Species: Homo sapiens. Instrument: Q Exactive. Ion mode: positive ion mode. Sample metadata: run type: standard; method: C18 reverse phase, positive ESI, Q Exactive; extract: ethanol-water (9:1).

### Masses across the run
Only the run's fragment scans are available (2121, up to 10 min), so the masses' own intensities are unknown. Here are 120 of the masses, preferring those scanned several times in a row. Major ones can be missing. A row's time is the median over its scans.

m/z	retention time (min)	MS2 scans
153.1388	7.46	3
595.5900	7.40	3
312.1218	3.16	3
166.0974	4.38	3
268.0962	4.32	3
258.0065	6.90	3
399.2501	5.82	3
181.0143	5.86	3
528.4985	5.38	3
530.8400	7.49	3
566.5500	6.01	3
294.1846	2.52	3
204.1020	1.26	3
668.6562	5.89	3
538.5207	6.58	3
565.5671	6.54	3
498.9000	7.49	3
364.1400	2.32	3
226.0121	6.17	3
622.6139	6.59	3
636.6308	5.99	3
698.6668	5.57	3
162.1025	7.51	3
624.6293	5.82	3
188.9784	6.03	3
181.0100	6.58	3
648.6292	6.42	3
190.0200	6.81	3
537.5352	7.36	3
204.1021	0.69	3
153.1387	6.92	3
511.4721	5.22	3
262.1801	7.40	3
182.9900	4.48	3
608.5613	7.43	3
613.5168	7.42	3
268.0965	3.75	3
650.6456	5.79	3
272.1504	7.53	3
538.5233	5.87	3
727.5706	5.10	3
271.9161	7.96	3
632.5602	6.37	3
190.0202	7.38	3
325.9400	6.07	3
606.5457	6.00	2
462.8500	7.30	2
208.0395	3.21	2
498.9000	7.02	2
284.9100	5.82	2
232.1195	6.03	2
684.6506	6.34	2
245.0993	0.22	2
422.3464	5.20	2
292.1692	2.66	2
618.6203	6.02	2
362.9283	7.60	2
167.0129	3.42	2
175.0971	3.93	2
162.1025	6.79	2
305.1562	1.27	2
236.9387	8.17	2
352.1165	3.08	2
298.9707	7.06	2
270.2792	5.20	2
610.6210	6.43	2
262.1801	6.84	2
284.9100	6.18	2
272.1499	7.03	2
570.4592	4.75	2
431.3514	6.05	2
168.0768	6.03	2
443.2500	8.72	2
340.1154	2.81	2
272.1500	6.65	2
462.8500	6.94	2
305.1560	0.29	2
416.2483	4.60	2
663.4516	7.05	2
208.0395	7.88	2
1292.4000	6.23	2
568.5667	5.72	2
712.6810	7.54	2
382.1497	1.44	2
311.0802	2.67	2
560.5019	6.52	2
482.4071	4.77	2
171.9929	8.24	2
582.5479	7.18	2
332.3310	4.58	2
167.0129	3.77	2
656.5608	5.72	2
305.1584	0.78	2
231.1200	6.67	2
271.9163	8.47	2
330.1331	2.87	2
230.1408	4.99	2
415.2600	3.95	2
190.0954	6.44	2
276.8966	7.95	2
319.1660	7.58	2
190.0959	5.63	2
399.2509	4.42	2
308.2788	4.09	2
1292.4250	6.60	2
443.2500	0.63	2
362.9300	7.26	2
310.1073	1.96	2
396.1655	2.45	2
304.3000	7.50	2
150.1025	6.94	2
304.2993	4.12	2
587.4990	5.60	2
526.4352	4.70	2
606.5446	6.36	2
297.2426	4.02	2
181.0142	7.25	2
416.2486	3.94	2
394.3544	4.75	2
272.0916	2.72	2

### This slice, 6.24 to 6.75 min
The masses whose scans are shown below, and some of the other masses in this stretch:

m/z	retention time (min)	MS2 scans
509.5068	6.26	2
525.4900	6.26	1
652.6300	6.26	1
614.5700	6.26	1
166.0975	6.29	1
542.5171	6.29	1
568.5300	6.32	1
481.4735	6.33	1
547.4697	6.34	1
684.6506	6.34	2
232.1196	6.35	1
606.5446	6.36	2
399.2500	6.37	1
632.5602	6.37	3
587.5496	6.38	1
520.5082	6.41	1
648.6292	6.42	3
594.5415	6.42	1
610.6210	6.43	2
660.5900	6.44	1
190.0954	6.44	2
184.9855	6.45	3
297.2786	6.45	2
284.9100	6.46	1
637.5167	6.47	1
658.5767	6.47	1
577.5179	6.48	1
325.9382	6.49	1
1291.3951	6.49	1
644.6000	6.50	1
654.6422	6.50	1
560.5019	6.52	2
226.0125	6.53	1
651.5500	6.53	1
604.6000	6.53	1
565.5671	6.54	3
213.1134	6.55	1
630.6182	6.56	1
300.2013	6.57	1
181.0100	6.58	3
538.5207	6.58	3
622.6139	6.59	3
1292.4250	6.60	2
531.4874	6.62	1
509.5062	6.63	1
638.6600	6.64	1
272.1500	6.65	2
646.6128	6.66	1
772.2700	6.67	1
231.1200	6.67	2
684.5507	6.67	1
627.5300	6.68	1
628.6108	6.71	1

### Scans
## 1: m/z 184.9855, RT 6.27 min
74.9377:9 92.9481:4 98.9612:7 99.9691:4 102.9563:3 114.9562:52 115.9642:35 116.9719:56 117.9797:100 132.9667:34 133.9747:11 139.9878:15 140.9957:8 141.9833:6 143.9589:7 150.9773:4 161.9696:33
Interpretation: Reads as inorganic or metal-containing ion.

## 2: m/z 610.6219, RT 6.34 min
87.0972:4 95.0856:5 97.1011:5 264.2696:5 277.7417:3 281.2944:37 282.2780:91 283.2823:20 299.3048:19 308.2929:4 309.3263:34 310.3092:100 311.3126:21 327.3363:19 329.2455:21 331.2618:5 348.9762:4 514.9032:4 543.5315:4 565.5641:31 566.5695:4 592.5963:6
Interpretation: Best ion formula, uncertain: C38H80N3O2+. Another ion of the same compound would help confirm this.
Peak assignments: m/z 95.0856 C7H11+; m/z 97.1011 C7H13+; m/z 264.2696 C18H34N+; m/z 281.2944 C18H37N2+; m/z 282.2780 C18H36NO+; m/z 299.3048 C18H39N2O+; m/z 309.3263 C20H41N2+; m/z 310.3092 C20H40NO+; m/z 327.3363 C20H43N2O+; m/z 565.5641 C36H73N2O2+ (C2H7N lost)

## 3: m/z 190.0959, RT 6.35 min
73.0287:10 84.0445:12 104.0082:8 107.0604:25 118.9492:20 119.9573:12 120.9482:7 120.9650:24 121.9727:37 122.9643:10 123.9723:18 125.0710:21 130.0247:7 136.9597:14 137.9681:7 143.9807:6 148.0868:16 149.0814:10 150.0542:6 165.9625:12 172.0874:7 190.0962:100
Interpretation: Likely formula C10H11N3O ([M+H]+, ion C10H12N3O+).

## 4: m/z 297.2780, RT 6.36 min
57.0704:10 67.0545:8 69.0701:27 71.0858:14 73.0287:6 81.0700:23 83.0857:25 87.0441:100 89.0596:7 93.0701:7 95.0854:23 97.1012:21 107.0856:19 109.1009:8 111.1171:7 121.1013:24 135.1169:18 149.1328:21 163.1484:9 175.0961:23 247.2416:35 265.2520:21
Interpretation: Likely formula C19H36O2 ([M+H]+, ion C19H37O2+). Likely class: Fatty Acyls.
Peak assignments: m/z 57.0704 C4H9+; m/z 67.0545 C5H7+; m/z 69.0701 C5H9+; m/z 71.0858 C5H11+; m/z 73.0287 C3H5O2+; m/z 81.0700 C6H9+; m/z 83.0857 C6H11+; m/z 87.0441 C4H7O2+; m/z 93.0701 C7H9+; m/z 95.0854 C7H11+; m/z 97.1012 C7H13+; m/z 107.0856 C8H11+; m/z 109.1009 C8H13+; m/z 111.1171 C8H15+; m/z 121.1013 C9H13+; m/z 135.1169 C10H15+; m/z 149.1328 C11H17+; m/z 163.1484 C12H19+; m/z 247.2416 C18H31+; m/z 265.2520 C18H33O+ (CH4O lost)

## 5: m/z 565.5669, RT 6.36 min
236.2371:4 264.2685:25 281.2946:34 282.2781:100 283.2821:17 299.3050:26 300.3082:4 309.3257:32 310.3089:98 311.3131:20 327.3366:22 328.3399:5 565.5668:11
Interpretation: [M+H]+ of C36H72N2O2; probably N-[2-(hexadecanoylamino)ethyl]octadecanamide, CCCCCCCCCCCCCCCCCC(=O)NCCNC(=O)CCCCCCCCCCCCCCC or a near isomer.
Peak assignments: m/z 236.2371 C16H30N+; m/z 264.2685 C18H34N+; m/z 281.2946 C18H37N2+; m/z 282.2781 C18H36NO+; m/z 299.3050 C18H39N2O+; m/z 309.3257 C20H41N2+; m/z 310.3089 C20H40NO+; m/z 327.3366 C20H43N2O+; m/z 565.5668 C36H73N2O2+ precursor

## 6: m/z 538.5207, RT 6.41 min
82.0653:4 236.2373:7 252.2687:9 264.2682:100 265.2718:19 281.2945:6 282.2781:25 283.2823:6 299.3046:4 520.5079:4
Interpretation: Lipid: Cer 18:1;O2/16:0 (C34H67NO3, [M+H]+).
Peak assignments: m/z 236.2373 C16H30N+; m/z 252.2687 C17H34N+; m/z 264.2682 C18H34N+; m/z 282.2781 C18H36NO+

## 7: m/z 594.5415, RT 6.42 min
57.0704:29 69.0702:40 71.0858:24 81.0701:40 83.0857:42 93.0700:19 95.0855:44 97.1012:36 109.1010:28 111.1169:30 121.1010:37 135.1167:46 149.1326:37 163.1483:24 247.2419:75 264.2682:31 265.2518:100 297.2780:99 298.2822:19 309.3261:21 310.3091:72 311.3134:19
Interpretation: Small ions: 163.1483 C12H19+, 149.1326 C11H17+, 135.1167 C10H15+, 121.1010 C9H13+, 111.1169 C8H15+, 109.1010 C8H13+, 97.1012 C7H13+, 95.0855 C7H11+, 93.0700 C7H9+, 83.0857 C6H11+, 81.0701 C6H9+, 71.0858 C5H11+, 69.0702 C5H9+, 57.0704 C4H9+. Ranked ion formulas (unconfirmed): C37H72NO4+, score 0.38. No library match.

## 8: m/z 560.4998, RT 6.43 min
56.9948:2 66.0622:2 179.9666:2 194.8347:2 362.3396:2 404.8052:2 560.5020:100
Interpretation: Comes out with scan 6, and the two masses fit one molecule, C34H67NO3, as [M+H]+ there and [M+Na]+ here. The ion is then C34H67NNaO3+.

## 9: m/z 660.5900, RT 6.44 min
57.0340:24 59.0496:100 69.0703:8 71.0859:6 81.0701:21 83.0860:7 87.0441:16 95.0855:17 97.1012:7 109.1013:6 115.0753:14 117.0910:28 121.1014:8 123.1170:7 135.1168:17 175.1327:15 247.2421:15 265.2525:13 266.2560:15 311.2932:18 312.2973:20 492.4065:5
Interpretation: Ranked ion formulas (unconfirmed): C42H78NO4+, score 0.55. If right, neutral C42H74O4, [M+NH4]+. If C42H78NO4+: fragment formulas: 492.4065 C30H54NO4+, 311.2932 C20H39O2+, 265.2525 C18H33O+, 247.2421 C18H31+, 175.1327 C9H19O3+, 135.1168 C10H15+, 123.1170 C9H15+, 121.1014 C9H13+, 117.0910 C6H13O2+, 115.0753 C6H11O2+, 109.1013 C8H13+, 97.1012 C7H13+, 95.0855 C7H11+, 87.0441 C4H7O2+, 83.0860 C6H11+, 81.0701 C6H9+, 71.0859 C5H11+, 69.0703 C5H9+, 59.0496 C3H7O+, 57.0340 C3H5O+. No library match.

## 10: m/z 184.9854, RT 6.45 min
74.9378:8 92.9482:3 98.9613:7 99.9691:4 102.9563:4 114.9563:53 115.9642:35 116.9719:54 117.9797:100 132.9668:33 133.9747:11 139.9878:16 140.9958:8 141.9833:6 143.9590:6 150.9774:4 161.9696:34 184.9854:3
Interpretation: Reads as inorganic or metal-containing ion.

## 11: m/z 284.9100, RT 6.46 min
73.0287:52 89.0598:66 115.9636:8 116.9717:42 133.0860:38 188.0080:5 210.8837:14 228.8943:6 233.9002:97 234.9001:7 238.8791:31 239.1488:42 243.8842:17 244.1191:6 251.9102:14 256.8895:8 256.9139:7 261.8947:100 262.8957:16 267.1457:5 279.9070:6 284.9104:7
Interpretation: Reads as inorganic or metal-containing ion.

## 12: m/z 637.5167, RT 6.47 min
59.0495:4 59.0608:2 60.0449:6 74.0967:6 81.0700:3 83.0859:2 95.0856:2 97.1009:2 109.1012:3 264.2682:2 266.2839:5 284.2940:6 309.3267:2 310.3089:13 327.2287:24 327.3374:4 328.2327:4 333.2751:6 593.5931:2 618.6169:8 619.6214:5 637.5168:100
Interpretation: Small ions: 109.1012 C8H13+, 97.1009 C7H13+, 95.0856 C7H11+, 83.0859 C6H11+, 81.0700 C6H9+, 74.0967 C4H12N+, 60.0449 C2H6NO+, 59.0608 C2H7N2+, 59.0495 C3H7O+. Formula: undetermined. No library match.

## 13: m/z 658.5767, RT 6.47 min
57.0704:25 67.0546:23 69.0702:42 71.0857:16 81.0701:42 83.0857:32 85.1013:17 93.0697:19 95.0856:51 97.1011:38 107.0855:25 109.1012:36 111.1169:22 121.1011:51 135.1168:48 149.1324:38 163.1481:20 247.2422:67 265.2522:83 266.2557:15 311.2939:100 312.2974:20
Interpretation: Ranked ion formulas (unconfirmed): C42H76NO4+, score 0.63. If right, neutral C42H72O4, [M+NH4]+. If C42H76NO4+: assigned ions: 311.2939 C20H39O2+, 265.2522 C18H33O+, 247.2422 C18H31+, 163.1481 C12H19+, 149.1324 C11H17+, 135.1168 C10H15+, 121.1011 C9H13+, 111.1169 C8H15+, 109.1012 C8H13+, 107.0855 C8H11+, 97.1011 C7H13+, 95.0856 C7H11+, 93.0697 C7H9+, 85.1013 C6H13+, 83.0857 C6H11+, 81.0701 C6H9+, 71.0857 C5H11+, 69.0702 C5H9+, 67.0546 C5H7+, 57.0704 C4H9+. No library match.

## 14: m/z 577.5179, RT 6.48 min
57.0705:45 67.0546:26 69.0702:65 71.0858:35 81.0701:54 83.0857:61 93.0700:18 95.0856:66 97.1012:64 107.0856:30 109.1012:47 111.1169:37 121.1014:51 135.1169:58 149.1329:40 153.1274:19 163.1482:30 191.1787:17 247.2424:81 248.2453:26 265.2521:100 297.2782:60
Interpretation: Best ion formula, uncertain: C37H69O4+.
Peak assignments: m/z 57.0705 C4H9+; m/z 67.0546 C5H7+; m/z 69.0702 C5H9+; m/z 71.0858 C5H11+; m/z 81.0701 C6H9+; m/z 83.0857 C6H11+; m/z 93.0700 C7H9+; m/z 95.0856 C7H11+; m/z 97.1012 C7H13+; m/z 107.0856 C8H11+; m/z 109.1012 C8H13+; m/z 111.1169 C8H15+; m/z 121.1014 C9H13+; m/z 135.1169 C10H15+; m/z 149.1329 C11H17+; m/z 153.1274 C10H17O+; m/z 163.1482 C12H19+; m/z 191.1787 C14H23+; m/z 247.2424 C18H31+; m/z 265.2521 C18H33O+; m/z 297.2782 C19H37O2+

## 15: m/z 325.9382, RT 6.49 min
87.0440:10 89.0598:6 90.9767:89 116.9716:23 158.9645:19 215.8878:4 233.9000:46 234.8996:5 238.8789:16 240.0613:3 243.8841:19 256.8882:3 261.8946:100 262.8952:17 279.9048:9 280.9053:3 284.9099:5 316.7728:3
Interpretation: Reads as inorganic or metal-containing ion.

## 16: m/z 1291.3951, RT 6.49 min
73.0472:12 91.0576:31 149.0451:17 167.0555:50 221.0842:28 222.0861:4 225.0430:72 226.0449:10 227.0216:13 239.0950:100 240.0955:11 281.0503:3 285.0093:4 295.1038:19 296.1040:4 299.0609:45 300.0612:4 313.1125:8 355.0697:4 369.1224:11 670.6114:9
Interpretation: Reads as siloxane background ion.

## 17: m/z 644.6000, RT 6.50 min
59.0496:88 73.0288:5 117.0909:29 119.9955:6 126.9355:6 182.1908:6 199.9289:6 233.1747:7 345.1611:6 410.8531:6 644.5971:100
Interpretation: Tentatively the lipid Cer 40:1;O2 (C40H79NO3, [M+Na]+). Another ion of the same compound would help confirm this.
Peak assignments: m/z 59.0496 C3H7O+; m/z 73.0288 C3H5O2+; m/z 117.0909 C6H13O2+; m/z 182.1908 C12H24N+; m/z 644.5971 C40H79NNaO3+ precursor

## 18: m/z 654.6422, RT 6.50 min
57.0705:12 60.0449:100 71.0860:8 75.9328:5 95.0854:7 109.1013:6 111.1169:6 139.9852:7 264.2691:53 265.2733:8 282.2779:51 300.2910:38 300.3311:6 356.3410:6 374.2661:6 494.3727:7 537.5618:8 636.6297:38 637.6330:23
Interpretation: Likely formula C41H83NO4 ([M+H]+, ion C41H84NO4+).
Peak assignments: m/z 57.0705 C4H9+; m/z 60.0449 C2H6NO+; m/z 71.0860 C5H11+; m/z 95.0854 C7H11+; m/z 109.1013 C8H13+; m/z 111.1169 C8H15+; m/z 264.2691 C18H34N+; m/z 282.2779 C18H36NO+; m/z 300.2910 C18H38NO2+; m/z 537.5618 C36H73O2+; m/z 636.6297 C41H82NO3+ (H2O lost)

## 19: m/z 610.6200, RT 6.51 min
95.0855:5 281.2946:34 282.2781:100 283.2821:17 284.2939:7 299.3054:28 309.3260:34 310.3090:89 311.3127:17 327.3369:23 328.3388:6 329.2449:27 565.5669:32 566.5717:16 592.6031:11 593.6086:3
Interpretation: Best ion formula, uncertain: C38H80N3O2+. Another ion of the same compound would help confirm this.
Peak assignments: m/z 95.0855 C7H11+; m/z 281.2946 C18H37N2+; m/z 282.2781 C18H36NO+; m/z 284.2939 C18H38NO+; m/z 299.3054 C18H39N2O+; m/z 309.3260 C20H41N2+; m/z 310.3090 C20H40NO+; m/z 327.3369 C20H43N2O+; m/z 565.5669 C36H73N2O2+ (C2H7N lost)

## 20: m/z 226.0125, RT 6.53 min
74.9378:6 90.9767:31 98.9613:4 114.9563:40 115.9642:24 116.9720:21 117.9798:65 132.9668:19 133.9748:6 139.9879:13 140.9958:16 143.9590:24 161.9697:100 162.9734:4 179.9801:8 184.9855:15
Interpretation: Reads as inorganic or metal-containing ion.

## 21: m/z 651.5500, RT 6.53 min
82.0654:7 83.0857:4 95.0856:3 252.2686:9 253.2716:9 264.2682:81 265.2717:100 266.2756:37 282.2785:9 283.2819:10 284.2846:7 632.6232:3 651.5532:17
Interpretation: Best ion formula, uncertain: C42H76KO2+. Another ion of the same compound would help confirm this. Much of the strong signal is not assigned to this ion.

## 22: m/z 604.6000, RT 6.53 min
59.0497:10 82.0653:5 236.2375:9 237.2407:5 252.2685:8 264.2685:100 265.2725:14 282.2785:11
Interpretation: ceramide; Cer 18:1;O2/22:0; C40H79NO3; [M+H-H2O]+.
Peak assignments: m/z 59.0497 C3H7O+; m/z 82.0653 C5H8N+; m/z 236.2375 C16H30N+; m/z 252.2685 C17H34N+; m/z 264.2685 C18H34N+; m/z 282.2785 C18H36NO+

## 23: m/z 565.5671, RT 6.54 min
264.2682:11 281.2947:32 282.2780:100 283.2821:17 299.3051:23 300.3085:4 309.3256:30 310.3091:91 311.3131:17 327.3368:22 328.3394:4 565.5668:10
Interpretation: [M+H]+ of C36H72N2O2; probably N-[2-(hexadecanoylamino)ethyl]octadecanamide, CCCCCCCCCCCCCCCCCC(=O)NCCNC(=O)CCCCCCCCCCCCCCC or a near isomer.
Peak assignments: m/z 264.2682 C18H34N+; m/z 281.2947 C18H37N2+; m/z 282.2780 C18H36NO+; m/z 299.3051 C18H39N2O+; m/z 309.3256 C20H41N2+; m/z 310.3091 C20H40NO+; m/z 327.3368 C20H43N2O+; m/z 565.5668 C36H73N2O2+ precursor

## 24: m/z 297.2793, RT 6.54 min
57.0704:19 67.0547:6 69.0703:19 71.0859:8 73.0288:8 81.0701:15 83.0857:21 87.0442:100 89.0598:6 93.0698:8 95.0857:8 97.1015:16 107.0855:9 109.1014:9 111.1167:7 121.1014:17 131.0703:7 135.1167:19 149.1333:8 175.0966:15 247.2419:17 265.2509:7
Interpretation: Likely formula C19H36O2 ([M+H]+, ion C19H37O2+). Likely class: Fatty Acyls.
Peak assignments: m/z 57.0704 C4H9+; m/z 67.0547 C5H7+; m/z 69.0703 C5H9+; m/z 71.0859 C5H11+; m/z 73.0288 C3H5O2+; m/z 81.0701 C6H9+; m/z 83.0857 C6H11+; m/z 87.0442 C4H7O2+; m/z 93.0698 C7H9+; m/z 95.0857 C7H11+; m/z 97.1015 C7H13+; m/z 107.0855 C8H11+; m/z 109.1014 C8H13+; m/z 111.1167 C8H15+; m/z 121.1014 C9H13+; m/z 135.1167 C10H15+; m/z 149.1333 C11H17+; m/z 247.2419 C18H31+; m/z 265.2509 C18H33O+ (CH4O lost)

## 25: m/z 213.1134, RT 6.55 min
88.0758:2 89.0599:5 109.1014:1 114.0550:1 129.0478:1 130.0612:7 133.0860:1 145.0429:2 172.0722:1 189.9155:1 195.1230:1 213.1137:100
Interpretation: Small ions: 109.1014 C8H13+, 89.0599 C4H9O2+, 88.0758 C4H10NO+. Formula: undetermined. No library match.

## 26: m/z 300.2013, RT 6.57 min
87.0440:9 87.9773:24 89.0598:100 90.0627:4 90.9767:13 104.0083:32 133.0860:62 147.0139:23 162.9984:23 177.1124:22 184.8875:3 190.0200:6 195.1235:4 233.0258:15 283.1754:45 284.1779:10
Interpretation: [M+NH4]+ of C12H26O7, probably Hexaethylene glycol, OCCOCCOCCOCCOCCOCCO. Likely class: Organooxygen compounds.
Candidates for C12H26O7 [M+NH4]+, with the chance of each: 0.70 Hexaethylene glycol, OCCOCCOCCOCCOCCOCCO; 0.30 something else
Peak assignments: m/z 87.0440 C4H7O2+; m/z 89.0598 C4H9O2+; m/z 133.0860 C6H13O3+; m/z 195.1235 C8H19O5+; m/z 283.1754 C12H27O7+ (NH3 lost)

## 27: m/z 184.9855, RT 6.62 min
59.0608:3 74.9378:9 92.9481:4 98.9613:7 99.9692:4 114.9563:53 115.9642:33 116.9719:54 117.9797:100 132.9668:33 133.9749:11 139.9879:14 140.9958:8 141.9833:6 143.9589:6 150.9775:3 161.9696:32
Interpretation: Reads as inorganic or metal-containing ion.

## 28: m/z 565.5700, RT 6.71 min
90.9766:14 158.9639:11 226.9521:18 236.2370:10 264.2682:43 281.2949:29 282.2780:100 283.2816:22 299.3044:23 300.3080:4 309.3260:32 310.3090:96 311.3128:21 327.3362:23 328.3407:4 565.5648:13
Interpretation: [M+H]+ of C36H72N2O2; probably N-[2-(hexadecanoylamino)ethyl]octadecanamide, CCCCCCCCCCCCCCCCCC(=O)NCCNC(=O)CCCCCCCCCCCCCCC or a near isomer.
Peak assignments: m/z 236.2370 C16H30N+; m/z 264.2682 C18H34N+; m/z 281.2949 C18H37N2+; m/z 282.2780 C18H36NO+; m/z 299.3044 C18H39N2O+; m/z 309.3260 C20H41N2+; m/z 310.3090 C20H40NO+; m/z 327.3362 C20H43N2O+; m/z 565.5648 C36H73N2O2+ precursor

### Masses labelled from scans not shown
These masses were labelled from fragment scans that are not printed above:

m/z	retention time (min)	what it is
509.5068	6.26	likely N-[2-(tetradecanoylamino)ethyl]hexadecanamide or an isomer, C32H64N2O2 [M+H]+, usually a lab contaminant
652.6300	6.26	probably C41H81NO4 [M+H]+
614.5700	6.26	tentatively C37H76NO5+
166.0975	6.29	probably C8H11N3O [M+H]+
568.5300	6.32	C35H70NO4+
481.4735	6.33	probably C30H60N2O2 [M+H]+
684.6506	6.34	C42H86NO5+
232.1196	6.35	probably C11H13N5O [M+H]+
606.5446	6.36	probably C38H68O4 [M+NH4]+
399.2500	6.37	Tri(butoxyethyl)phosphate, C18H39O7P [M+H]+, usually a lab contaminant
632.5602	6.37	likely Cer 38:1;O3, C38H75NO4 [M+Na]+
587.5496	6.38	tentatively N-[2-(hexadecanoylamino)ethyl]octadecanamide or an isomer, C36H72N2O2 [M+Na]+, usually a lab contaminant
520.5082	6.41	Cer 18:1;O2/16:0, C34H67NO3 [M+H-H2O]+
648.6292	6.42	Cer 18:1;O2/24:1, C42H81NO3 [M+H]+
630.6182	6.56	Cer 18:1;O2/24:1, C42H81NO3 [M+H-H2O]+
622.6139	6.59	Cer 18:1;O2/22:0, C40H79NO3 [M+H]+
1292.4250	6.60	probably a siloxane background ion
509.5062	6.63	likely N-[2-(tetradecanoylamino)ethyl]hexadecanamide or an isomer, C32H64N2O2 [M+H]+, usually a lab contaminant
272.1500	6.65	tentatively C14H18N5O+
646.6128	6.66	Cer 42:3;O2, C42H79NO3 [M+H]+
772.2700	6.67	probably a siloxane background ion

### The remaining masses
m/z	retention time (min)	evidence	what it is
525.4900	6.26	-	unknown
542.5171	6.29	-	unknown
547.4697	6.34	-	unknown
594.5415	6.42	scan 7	unknown
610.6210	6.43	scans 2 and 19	tentatively C38H80N3O2+
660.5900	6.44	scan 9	unknown
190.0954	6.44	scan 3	probably C10H11N3O [M+H]+
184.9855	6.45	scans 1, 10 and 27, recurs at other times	probably an inorganic or metal-containing ion (perhaps background, or a peak's tail)
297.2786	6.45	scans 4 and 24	probably C19H36O2 [M+H]+
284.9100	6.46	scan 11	probably an inorganic or metal-containing ion
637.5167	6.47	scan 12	unknown
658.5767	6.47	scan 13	unknown
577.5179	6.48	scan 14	tentatively C37H69O4+
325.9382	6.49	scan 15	probably an inorganic or metal-containing ion
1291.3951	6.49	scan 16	probably a siloxane background ion
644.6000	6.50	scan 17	tentatively Cer 40:1;O2, C40H79NO3 [M+Na]+
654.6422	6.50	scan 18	probably C41H83NO4 [M+H]+
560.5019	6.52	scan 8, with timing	probably [M+Na]+ of the molecule that gives 538.5207 (Cer 18:1;O2/16:0)
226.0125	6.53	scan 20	probably an inorganic or metal-containing ion
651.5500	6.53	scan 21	tentatively C42H76KO2+ (the spectrum may be mixed)
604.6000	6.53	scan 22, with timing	probably [M+H-H2O]+ of the molecule that gives 622.6139 (Cer 18:1;O2/22:0)
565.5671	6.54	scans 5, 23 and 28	likely N-[2-(hexadecanoylamino)ethyl]octadecanamide or an isomer, C36H72N2O2 [M+H]+, usually a lab contaminant
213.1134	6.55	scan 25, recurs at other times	unknown (perhaps background, or a peak's tail)
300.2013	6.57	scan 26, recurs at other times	likely Hexaethylene glycol, C12H26O7 [M+NH4]+, usually a lab contaminant (perhaps background, or a peak's tail)
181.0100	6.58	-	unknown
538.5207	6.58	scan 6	Cer 18:1;O2/16:0, C34H67NO3 [M+H]+
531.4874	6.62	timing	probably [M+Na]+ of the molecule that gives 509.5062 (C32H64N2O2), usually a lab contaminant
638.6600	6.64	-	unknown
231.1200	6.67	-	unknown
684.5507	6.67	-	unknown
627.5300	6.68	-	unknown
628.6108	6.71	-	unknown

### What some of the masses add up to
- At 6.58 min, 2 masses probably come from one molecule, Cer 18:1;O2/16:0 (C34H67NO3): 538.5207 [M+H]+ and 560.5019 [M+Na]+.
- At 6.59 min, 2 masses probably come from one molecule, Cer 18:1;O2/22:0 (C40H79NO3): 622.6139 [M+H]+ and 604.6000 [M+H-H2O]+.
- At 6.63 min, 2 masses probably come from one molecule, likely N-[2-(tetradecanoylamino)ethyl]hexadecanamide or an isomer (C32H64N2O2), usually a lab contaminant: 509.5062 [M+H]+ and 531.4874 [M+Na]+.